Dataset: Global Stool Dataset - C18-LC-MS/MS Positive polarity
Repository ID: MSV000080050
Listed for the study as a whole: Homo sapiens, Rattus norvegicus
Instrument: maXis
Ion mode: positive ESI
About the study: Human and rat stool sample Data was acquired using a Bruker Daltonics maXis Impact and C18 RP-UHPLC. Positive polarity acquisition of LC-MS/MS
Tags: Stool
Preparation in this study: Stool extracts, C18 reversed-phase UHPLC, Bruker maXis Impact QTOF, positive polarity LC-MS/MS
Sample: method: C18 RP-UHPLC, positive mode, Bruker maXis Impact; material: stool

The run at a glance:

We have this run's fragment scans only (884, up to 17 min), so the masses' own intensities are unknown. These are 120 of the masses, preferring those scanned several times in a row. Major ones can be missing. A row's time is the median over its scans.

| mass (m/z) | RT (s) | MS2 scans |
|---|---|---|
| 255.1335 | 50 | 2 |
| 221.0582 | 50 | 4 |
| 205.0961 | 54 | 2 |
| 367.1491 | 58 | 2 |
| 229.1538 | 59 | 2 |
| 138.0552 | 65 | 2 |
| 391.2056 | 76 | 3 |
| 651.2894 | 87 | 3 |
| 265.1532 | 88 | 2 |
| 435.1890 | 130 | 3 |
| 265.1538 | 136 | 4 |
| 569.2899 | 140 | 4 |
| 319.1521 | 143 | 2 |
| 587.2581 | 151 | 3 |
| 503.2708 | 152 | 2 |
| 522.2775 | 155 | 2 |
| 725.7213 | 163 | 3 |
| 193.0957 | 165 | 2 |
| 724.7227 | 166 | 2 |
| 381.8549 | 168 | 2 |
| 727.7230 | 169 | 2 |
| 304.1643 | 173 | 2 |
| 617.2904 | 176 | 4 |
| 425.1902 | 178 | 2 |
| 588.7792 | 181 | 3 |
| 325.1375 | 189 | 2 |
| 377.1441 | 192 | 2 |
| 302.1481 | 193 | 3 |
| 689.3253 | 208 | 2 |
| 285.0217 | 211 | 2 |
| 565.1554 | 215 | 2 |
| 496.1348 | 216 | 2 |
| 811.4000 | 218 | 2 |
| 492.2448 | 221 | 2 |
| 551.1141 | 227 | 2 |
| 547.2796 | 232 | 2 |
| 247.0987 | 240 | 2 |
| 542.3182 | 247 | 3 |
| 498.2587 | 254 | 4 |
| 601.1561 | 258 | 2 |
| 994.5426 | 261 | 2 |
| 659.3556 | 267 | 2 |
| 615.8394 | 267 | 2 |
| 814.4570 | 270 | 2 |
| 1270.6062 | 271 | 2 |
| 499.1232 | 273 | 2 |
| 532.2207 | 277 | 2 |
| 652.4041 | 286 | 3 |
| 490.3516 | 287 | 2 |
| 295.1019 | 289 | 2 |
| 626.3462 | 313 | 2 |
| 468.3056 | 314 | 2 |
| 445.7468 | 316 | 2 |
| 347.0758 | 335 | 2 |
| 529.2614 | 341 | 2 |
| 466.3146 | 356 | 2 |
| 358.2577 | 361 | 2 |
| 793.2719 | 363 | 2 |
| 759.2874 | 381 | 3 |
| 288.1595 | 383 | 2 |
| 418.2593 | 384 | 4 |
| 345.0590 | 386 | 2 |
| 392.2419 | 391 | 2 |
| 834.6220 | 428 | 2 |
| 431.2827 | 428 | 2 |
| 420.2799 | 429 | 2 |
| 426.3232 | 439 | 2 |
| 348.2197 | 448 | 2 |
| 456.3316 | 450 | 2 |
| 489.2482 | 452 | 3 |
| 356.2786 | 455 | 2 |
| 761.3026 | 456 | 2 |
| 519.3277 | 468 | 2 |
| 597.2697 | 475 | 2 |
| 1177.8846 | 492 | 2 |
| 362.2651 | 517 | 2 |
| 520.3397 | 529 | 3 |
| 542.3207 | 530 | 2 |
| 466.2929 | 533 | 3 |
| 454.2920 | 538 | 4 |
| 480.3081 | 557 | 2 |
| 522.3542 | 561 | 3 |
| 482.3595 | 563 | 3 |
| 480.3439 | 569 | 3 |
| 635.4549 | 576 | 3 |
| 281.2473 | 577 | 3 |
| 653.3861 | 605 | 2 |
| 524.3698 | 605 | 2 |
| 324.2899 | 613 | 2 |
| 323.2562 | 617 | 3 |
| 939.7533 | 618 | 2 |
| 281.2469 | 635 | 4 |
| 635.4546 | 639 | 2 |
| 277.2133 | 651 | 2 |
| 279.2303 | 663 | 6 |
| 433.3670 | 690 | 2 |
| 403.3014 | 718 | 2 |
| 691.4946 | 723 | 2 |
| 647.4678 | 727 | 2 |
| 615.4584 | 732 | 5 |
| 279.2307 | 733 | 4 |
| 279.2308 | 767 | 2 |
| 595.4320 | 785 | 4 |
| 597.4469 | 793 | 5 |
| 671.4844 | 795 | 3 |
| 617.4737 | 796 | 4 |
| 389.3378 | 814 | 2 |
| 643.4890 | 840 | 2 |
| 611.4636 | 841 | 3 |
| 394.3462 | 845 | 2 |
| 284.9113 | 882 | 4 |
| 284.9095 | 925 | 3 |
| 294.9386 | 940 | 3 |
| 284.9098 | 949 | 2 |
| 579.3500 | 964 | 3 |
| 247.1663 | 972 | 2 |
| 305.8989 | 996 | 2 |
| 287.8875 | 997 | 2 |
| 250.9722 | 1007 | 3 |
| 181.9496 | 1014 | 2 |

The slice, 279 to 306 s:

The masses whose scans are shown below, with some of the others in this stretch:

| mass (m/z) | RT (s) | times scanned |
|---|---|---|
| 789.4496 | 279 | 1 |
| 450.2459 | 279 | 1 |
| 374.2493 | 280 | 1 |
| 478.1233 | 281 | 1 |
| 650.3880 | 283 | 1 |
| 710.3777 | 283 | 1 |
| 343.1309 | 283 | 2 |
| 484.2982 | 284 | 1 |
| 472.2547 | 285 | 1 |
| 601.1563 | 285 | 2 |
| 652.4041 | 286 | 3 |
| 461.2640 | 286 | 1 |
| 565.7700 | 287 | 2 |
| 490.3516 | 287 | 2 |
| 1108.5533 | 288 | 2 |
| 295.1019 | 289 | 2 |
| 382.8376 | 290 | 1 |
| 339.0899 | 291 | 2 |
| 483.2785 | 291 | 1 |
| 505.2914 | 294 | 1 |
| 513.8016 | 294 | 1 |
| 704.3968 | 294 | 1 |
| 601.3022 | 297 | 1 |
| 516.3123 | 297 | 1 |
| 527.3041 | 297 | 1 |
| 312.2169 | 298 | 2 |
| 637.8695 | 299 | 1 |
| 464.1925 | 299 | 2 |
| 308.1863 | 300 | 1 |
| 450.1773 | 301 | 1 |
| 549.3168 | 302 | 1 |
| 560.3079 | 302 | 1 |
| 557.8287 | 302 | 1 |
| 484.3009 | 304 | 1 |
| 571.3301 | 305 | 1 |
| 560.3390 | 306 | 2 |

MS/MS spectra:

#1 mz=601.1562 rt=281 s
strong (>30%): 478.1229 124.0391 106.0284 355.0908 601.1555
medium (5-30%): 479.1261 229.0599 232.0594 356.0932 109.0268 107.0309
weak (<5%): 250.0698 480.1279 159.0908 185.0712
[M+H]+ of C30H24N4O10; probably Nicofuranose, O=C(OCC1OC(O)(COC(=O)c2cccnc2)C(OC(=O)c2cccnc2)C1OC(=O)c1cccnc1)c1cccnc1 or a near isomer.
Fragment ions:
  601.1555: precursor
  250.0698: C12H12NO5+
  232.0594: C12H10NO4+
  229.0599: C12H9N2O3+
  124.0391: C6H6NO2+
  106.0284: C6H4NO+
Possible structures for C30H24N4O10 [M+H]+ (probability):
  Nicofuranose, O=C(OCC1OC(O)(COC(=O)c2cccnc2)C(OC(=O)c2cccnc2)C1OC(=O)c1cccnc1)c1cccnc1 (0.37)
  O=C(OC1C(O)C(O)C(OC(=O)c2cccnc2)C(OC(=O)c2cccnc2)C1OC(=O)c1cccnc1)c1cccnc1 (0.08)
  O=C(OCC1OC(OC(=O)c2cccnc2)C(OC(=O)c2cccnc2)C(OC(=O)c2cccnc2)C1O)c1cccnc1 (in silico) (0.03)
  O=C(OCC1OC(OC(=O)c2cccnc2)C(O)C(OC(=O)c2cccnc2)C1OC(=O)c1cccnc1)c1cccnc1 (in silico) (0.03)
  something else (0.49)

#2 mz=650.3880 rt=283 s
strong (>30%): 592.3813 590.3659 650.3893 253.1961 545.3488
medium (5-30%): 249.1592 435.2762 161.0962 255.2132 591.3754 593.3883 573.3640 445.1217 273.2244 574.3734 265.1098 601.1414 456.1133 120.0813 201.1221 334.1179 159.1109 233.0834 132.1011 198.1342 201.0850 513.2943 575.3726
Losses from the precursor: C2H4O2 to 590.3659.

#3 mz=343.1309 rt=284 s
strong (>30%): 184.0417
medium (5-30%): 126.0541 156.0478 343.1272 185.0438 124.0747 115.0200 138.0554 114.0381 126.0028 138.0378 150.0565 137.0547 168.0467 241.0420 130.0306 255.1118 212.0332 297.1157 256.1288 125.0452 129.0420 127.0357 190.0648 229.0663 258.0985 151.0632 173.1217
Formula candidates: C15H23N2O5S+ 0.13.

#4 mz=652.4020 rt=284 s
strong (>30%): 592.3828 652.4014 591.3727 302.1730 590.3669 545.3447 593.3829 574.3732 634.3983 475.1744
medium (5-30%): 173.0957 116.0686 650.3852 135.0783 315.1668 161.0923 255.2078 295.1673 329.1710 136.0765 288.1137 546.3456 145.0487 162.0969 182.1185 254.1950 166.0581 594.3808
Ion C35H58NO10+, likely [M+H]+ of C35H57NO10; structure open. A better scan would help confirm this.
Fragment ions:
  652.4014: precursor
  634.3983: C35H56NO9+ (loss of H2O)
  592.3828: C33H54NO8+ (loss of C2H4O2)
  590.3669: C33H52NO8+ (loss of C2H6O2)
  574.3732: C33H52NO7+ (loss of C2H6O3)
  546.3456: C31H48NO7+
  545.3447: C32H49O7+
  329.1710: C20H25O4+
  302.1730: C18H24NO3+
  295.1673: C20H23O2+
  255.2078: C19H27+
  182.1185: C10H16NO2+
  173.0957: C12H13O+
  145.0487: C6H9O4+
  136.0765: C8H10NO+
  135.0783: C9H11O+
  116.0686: C5H10NO2+
Possible structures for C35H57NO10 [M+H]+ (probability):
  CC(=O)OC1CC(CO)CNC12OC1CC3C4CCC5CC(OC6OC(CO)C(O)C(O)C6O)CCC5(C)C4CCC3(C)C1C2C (in silico) (0.15)
  something else (0.85)

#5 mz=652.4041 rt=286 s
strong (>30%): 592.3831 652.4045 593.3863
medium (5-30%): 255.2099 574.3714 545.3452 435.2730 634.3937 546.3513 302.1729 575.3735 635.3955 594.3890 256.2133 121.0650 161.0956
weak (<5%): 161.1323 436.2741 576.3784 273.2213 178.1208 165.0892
Ion C35H58NO10+, likely [M+H]+ of C35H57NO10; structure open.
Fragment ions:
  652.4045: precursor
  634.3937: C35H56NO9+ (loss of H2O)
  592.3831: C33H54NO8+ (loss of C2H4O2)
  574.3714: C33H52NO7+ (loss of C2H6O3)
  545.3452: C32H49O7+
  435.2730: C25H39O6+
  302.1729: C18H24NO3+
  255.2099: C19H27+
  161.1323: C12H17+
  161.0956: C11H13O+
  121.0650: C8H9O+
Possible structures for C35H57NO10 [M+H]+ (probability):
  CC(=O)OC1CC(CO)CNC12OC1CC3C4CCC5CC(OC6OC(CO)C(O)C(O)C6O)CCC5(C)C4CCC3(C)C1C2C (in silico) (0.21)
  something else (0.79)

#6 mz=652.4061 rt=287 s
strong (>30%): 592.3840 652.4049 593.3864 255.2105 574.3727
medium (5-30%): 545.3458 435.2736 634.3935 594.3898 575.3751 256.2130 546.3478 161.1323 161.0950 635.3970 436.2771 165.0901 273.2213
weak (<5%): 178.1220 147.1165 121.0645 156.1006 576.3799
Ion C35H58NO10+, likely [M+H]+ of C35H57NO10; structure open.
Fragment ions:
  652.4049: precursor
  634.3935: C35H56NO9+ (loss of H2O)
  592.3840: C33H54NO8+ (loss of C2H4O2)
  574.3727: C33H52NO7+ (loss of C2H6O3)
  545.3458: C32H49O7+
  435.2736: C25H39O6+
  273.2213: C19H29O+
  255.2105: C19H27+
  178.1220: C11H16NO+
  165.0901: C10H13O2+
  161.1323: C12H17+
  161.0950: C11H13O+
  147.1165: C11H15+
  121.0645: C8H9O+
Possible structures for C35H57NO10 [M+H]+ (probability):
  CC(=O)OC1CC(CO)CNC12OC1CC3C4CCC5CC(OC6OC(CO)C(O)C(O)C6O)CCC5(C)C4CCC3(C)C1C2C (in silico) (0.21)
  something else (0.79)

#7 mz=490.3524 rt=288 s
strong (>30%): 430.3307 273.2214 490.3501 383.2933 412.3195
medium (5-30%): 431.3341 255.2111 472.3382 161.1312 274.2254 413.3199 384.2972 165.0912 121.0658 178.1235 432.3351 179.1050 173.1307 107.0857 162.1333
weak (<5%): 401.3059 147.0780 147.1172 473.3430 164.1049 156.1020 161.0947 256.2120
Ion formula C29H48NO5+; adduct and structure open.
Fragment ions:
  490.3501: precursor
  472.3382: C29H46NO4+ (loss of H2O)
  430.3307: C27H44NO3+ (loss of C2H4O2)
  412.3195: C27H42NO2+ (loss of C2H6O3)
  401.3059: C26H41O3+ (loss of C3H7NO2)
  383.2933: C26H39O2+
  273.2214: C19H29O+
  255.2111: C19H27+
  179.1050: C11H15O2+
  178.1235: C11H16NO+
  173.1307: C13H17+
  165.0912: C10H13O2+
  164.1049: C10H14NO+
  161.1312: C12H17+
  161.0947: C11H13O+
  156.1020: C8H14NO2+
  147.1172: C11H15+
  121.0658: C8H9O+
  107.0857: C8H11+

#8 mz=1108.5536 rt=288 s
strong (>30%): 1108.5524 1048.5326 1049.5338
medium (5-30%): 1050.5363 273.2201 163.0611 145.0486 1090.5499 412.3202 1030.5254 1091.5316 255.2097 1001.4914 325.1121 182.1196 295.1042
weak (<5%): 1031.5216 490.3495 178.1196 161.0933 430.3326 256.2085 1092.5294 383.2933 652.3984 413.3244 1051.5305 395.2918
[M+H]+ of C52H85NO24; a weak lead is CC(=O)OC1C(C)CNC2C(C)C3C(CC4C5CCC6CC(OC7OC(CO)C(OC8OC(CO)C(O)C(OC9OCC(O)C(O)C9O)C8OC8OC(CO)C(O)C(O)C8O)C(O)C7O)CCC6(C)C5CCC43C)OC21O or something close to it. A better scan would help confirm this.
Fragment ions:
  1108.5524: precursor
  1091.5316: C52H83O24+ (loss of NH3)
  1090.5499: C52H84NO23+ (loss of H2O)
  1051.5305: C50H83O23+ (loss of C2H3NO)
  1048.5326: C50H82NO22+ (loss of C2H4O2)
  1031.5216: C47H83O24+ (loss of C5H3N)
  1030.5254: C50H80NO21+ (loss of C2H6O3)
  1001.4914: C49H77O21+
  652.3984: C35H58NO10+
  430.3326: C27H44NO3+
  412.3202: C27H42NO2+
  395.2918: C27H39O2+
  383.2933: C26H39O2+
  325.1121: C12H21O10+
  273.2201: C19H29O+
  255.2097: C19H27+
  163.0611: C6H11O5+
  145.0486: C6H9O4+
Possible structures for C52H85NO24 [M+H]+ (probability):
  CC(=O)OC1C(C)CNC2C(C)C3C(CC4C5CCC6CC(OC7OC(CO)C(OC8OC(CO)C(O)C(OC9OCC(O)C(O)C9O)C8OC8OC(CO)C(O)C(O)C8O)C(O)C7O)CCC6(C)C5CCC43C)OC21O (0.14)
  CC(=O)OC1CC(CO)CNC12OC1CC3C4CCC5CC(OC6OC(CO)C(OC7OC(CO)C(O)C(OC8OCC(O)C(O)C8O)C7OC7OC(CO)C(O)C(O)C7O)C(O)C6O)CCC5(C)C4CCC3(C)C1C2C (in silico) (0.04)
  something else (0.82)

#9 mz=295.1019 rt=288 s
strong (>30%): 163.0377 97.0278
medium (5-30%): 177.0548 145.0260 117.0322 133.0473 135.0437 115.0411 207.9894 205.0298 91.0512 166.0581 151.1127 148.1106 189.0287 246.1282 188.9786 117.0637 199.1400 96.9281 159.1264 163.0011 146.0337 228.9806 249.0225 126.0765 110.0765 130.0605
Losses from the precursor: C5H7NO3 to 166.0581, C6H10O5 to 133.0473. Low-mass fragments fit 151.1127 C10H15O+, 117.0637 C4H9N2O2+.

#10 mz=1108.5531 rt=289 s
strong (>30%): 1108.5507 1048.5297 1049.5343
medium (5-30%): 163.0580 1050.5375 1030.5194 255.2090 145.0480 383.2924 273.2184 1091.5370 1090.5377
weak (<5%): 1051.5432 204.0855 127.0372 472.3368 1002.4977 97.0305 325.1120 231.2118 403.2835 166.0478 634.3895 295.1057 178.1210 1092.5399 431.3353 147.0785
[M+H]+ of C52H85NO24; a weak lead is CC(=O)OC1C(C)CNC2C(C)C3C(CC4C5CCC6CC(OC7OC(CO)C(OC8OC(CO)C(O)C(OC9OCC(O)C(O)C9O)C8OC8OC(CO)C(O)C(O)C8O)C(O)C7O)CCC6(C)C5CCC43C)OC21O or something close to it. A better scan would help confirm this.
Fragment ions:
  1108.5507: precursor
  1090.5377: C52H84NO23+ (loss of H2O)
  1048.5297: C50H82NO22+ (loss of C2H4O2)
  1030.5194: C50H80NO21+ (loss of C2H6O3)
  634.3895: C35H56NO9+
  472.3368: C29H46NO4+
  431.3353: C24H47O6+
  403.2835: C25H39O4+
  383.2924: C26H39O2+
  325.1120: C12H21O10+
  273.2184: C19H29O+
  255.2090: C19H27+
  231.2118: C17H27+
  204.0855: C8H14NO5+
  178.1210: C11H16NO+
  166.0478: C8H8NO3+
  163.0580: C6H11O5+
  147.0785: C10H11O+
  145.0480: C6H9O4+
  127.0372: C6H7O3+
Possible structures for C52H85NO24 [M+H]+ (probability):
  CC(=O)OC1C(C)CNC2C(C)C3C(CC4C5CCC6CC(OC7OC(CO)C(OC8OC(CO)C(O)C(OC9OCC(O)C(O)C9O)C8OC8OC(CO)C(O)C(O)C8O)C(O)C7O)CCC6(C)C5CCC43C)OC21O (0.14)
  CC(=O)OC1CC(CO)CNC12OC1CC3C4CCC5CC(OC6OC(CO)C(OC7OC(CO)C(O)C(OC8OCC(O)C(O)C8O)C7OC7OC(CO)C(O)C(O)C7O)C(O)C6O)CCC5(C)C4CCC3(C)C1C2C (in silico) (0.04)
  something else (0.82)

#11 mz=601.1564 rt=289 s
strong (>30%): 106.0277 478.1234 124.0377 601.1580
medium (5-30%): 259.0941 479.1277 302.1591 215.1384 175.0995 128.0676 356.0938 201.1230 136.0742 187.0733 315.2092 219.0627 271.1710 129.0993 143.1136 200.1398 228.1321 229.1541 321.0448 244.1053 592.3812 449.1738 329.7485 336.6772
[M+H]+ of C30H24N4O10; a weak lead is Nicofuranose, O=C(OCC1OC(O)(COC(=O)c2cccnc2)C(OC(=O)c2cccnc2)C1OC(=O)c1cccnc1)c1cccnc1 or something close to it.

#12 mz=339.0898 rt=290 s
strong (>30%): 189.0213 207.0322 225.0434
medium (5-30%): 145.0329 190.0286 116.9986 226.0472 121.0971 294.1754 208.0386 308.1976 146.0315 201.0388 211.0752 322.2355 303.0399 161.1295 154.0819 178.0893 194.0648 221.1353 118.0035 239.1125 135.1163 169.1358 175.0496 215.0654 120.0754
Reads as siloxane background ion. A better scan would help confirm this.

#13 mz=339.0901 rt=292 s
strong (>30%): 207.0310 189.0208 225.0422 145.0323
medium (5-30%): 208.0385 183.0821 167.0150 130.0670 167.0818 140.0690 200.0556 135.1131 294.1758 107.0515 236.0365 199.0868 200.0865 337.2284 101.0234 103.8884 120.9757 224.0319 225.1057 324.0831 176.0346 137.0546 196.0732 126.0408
Reads as siloxane background ion. A better scan would help confirm this.

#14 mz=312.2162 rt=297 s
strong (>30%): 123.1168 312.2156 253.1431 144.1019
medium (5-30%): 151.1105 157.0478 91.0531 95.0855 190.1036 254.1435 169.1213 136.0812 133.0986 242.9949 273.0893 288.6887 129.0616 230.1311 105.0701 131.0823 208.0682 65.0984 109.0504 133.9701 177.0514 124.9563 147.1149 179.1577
Best ion formula, uncertain: C17H30NO4+.
Fragment ions:
  312.2156: precursor
  253.1431: C14H21O4+ (loss of C3H9N)
  169.1213: C10H17O2+
  157.0478: C7H9O4+
  151.1105: C10H15O+
  147.1149: C11H15+
  144.1019: C7H14NO2+
  123.1168: C9H15+
  109.0504: C3H9O4+
  105.0701: C8H9+
  95.0855: C7H11+
  91.0531: C7H7+

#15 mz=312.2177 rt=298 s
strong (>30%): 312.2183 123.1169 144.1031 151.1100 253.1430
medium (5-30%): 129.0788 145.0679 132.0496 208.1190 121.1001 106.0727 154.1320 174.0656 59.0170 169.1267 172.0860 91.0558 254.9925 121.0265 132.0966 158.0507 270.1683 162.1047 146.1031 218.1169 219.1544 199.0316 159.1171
Best ion formula, uncertain: C17H30NO4+.

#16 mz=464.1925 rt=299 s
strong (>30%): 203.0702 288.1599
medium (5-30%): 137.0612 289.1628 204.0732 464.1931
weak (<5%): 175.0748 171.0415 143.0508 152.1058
Ion C23H30NO9+, likely [M+H]+ of C23H29NO9; structure open.
Fragment ions:
  464.1931: precursor
  288.1599: C17H22NO3+
  203.0702: C12H11O3+
  175.0748: C11H11O2+
  171.0415: C11H7O2+
Possible structures for C23H29NO9 [M+H]+ (probability):
  COc1cc(C=CC=CC(=O)N2CCCCC2)ccc1OC1OC(C(=O)O)C(O)C(O)C1O (in silico) (0.21)
  COc1ccc(C=CC=CC(=O)N2CCCCC2)cc1OC1OC(C(=O)O)C(O)C(O)C1O (in silico) (0.03)
  something else (0.76)

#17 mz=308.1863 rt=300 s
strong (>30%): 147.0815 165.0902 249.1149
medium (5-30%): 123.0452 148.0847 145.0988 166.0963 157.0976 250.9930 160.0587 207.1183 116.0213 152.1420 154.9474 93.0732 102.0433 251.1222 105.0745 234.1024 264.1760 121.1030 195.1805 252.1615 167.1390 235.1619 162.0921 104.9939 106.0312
Best ion formula, uncertain: C17H26NO4+. Much of the strong signal is not assigned to this ion.

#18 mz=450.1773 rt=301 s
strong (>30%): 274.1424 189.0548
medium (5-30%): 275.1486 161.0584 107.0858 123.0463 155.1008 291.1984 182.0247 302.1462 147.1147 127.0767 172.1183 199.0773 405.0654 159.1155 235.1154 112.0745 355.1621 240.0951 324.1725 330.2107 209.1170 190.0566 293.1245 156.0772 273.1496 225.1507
Ion C22H28NO9+, likely [M+H]+ of C22H27NO9; structure open. A better scan would help confirm this.
Fragment ions:
  274.1424: C16H20NO3+
  235.1154: C10H19O6+
  209.1170: C12H17O3+
  189.0548: C11H9O3+
  161.0584: C10H9O2+
  159.1155: C12H15+
  147.1147: C11H15+
  127.0767: C7H11O2+
  112.0745: C6H10NO+
  107.0858: C8H11+
Possible structures for C22H27NO9 [M+H]+ (probability):
  O=C(O)C1OC(Oc2cc(C=CC=CC(=O)N3CCCCC3)ccc2O)C(O)C(O)C1O (0.14)
  O=C(O)C1OC(Oc2ccc(C=CC=CC(=O)N3CCCCC3)cc2O)C(O)C(O)C1O (in silico) (0.05)
  something else (0.81)

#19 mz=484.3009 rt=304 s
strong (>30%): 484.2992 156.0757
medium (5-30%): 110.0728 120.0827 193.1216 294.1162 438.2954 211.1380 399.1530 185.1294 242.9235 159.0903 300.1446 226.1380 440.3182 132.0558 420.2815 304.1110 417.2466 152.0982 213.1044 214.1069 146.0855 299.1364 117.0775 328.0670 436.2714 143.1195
Losses from the precursor: CH2O2 to 438.2954, CH2O2 + H2O to 420.2815.

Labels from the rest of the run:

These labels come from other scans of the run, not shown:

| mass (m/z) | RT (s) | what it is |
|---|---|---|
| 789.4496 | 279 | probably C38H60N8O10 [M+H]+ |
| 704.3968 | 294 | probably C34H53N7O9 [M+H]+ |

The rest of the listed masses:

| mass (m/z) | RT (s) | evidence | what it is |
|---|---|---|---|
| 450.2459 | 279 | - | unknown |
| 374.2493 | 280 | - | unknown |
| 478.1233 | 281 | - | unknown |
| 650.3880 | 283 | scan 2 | unknown |
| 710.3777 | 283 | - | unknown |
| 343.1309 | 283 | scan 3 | unknown |
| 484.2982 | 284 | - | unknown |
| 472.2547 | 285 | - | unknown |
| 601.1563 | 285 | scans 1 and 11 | likely Nicofuranose or an isomer, C30H24N4O10 [M+H]+ |
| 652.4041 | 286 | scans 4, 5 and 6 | probably C35H57NO10 [M+H]+ |
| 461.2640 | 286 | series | likely an ethoxylated polymer, in a series 44.026 Da apart in neutral mass |
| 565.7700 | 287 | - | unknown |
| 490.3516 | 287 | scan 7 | C29H48NO5+ |
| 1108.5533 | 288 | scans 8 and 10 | tentatively CC(=O)OC1C(C)CNC2C(C)C3C(CC4C5CCC6CC(OC7OC(CO)C(OC8OC(CO)C(O)C(OC9OCC(O)C(O)C9O)C8OC8OC(CO)C(O)C(O)C8O)C(O)C7O)CCC6(C)C5CCC43C)OC21O or an isomer, C52H85NO24 [M+H]+ |
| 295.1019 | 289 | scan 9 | unknown |
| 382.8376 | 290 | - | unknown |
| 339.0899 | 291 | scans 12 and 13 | probably a siloxane background ion |
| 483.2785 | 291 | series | likely an ethoxylated polymer, in a series 44.026 Da apart in neutral mass |
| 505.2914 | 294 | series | likely an ethoxylated polymer, in a series 44.026 Da apart in neutral mass |
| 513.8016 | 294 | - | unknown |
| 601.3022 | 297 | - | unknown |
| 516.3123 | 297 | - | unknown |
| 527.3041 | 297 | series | likely an ethoxylated polymer, in a series 44.026 Da apart in neutral mass |
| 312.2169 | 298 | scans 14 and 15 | tentatively C17H30NO4+ |
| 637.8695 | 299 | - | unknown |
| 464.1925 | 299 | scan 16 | probably C23H29NO9 [M+H]+ |
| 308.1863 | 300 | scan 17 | tentatively C17H26NO4+ (the spectrum may be mixed) |
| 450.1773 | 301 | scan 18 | probably C22H27NO9 [M+H]+ |
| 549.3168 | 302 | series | likely an ethoxylated polymer, in a series 44.026 Da apart in neutral mass |
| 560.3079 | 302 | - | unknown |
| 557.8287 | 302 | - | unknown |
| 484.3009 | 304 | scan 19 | unknown |
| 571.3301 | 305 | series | likely an ethoxylated polymer, in a series 44.026 Da apart in neutral mass |
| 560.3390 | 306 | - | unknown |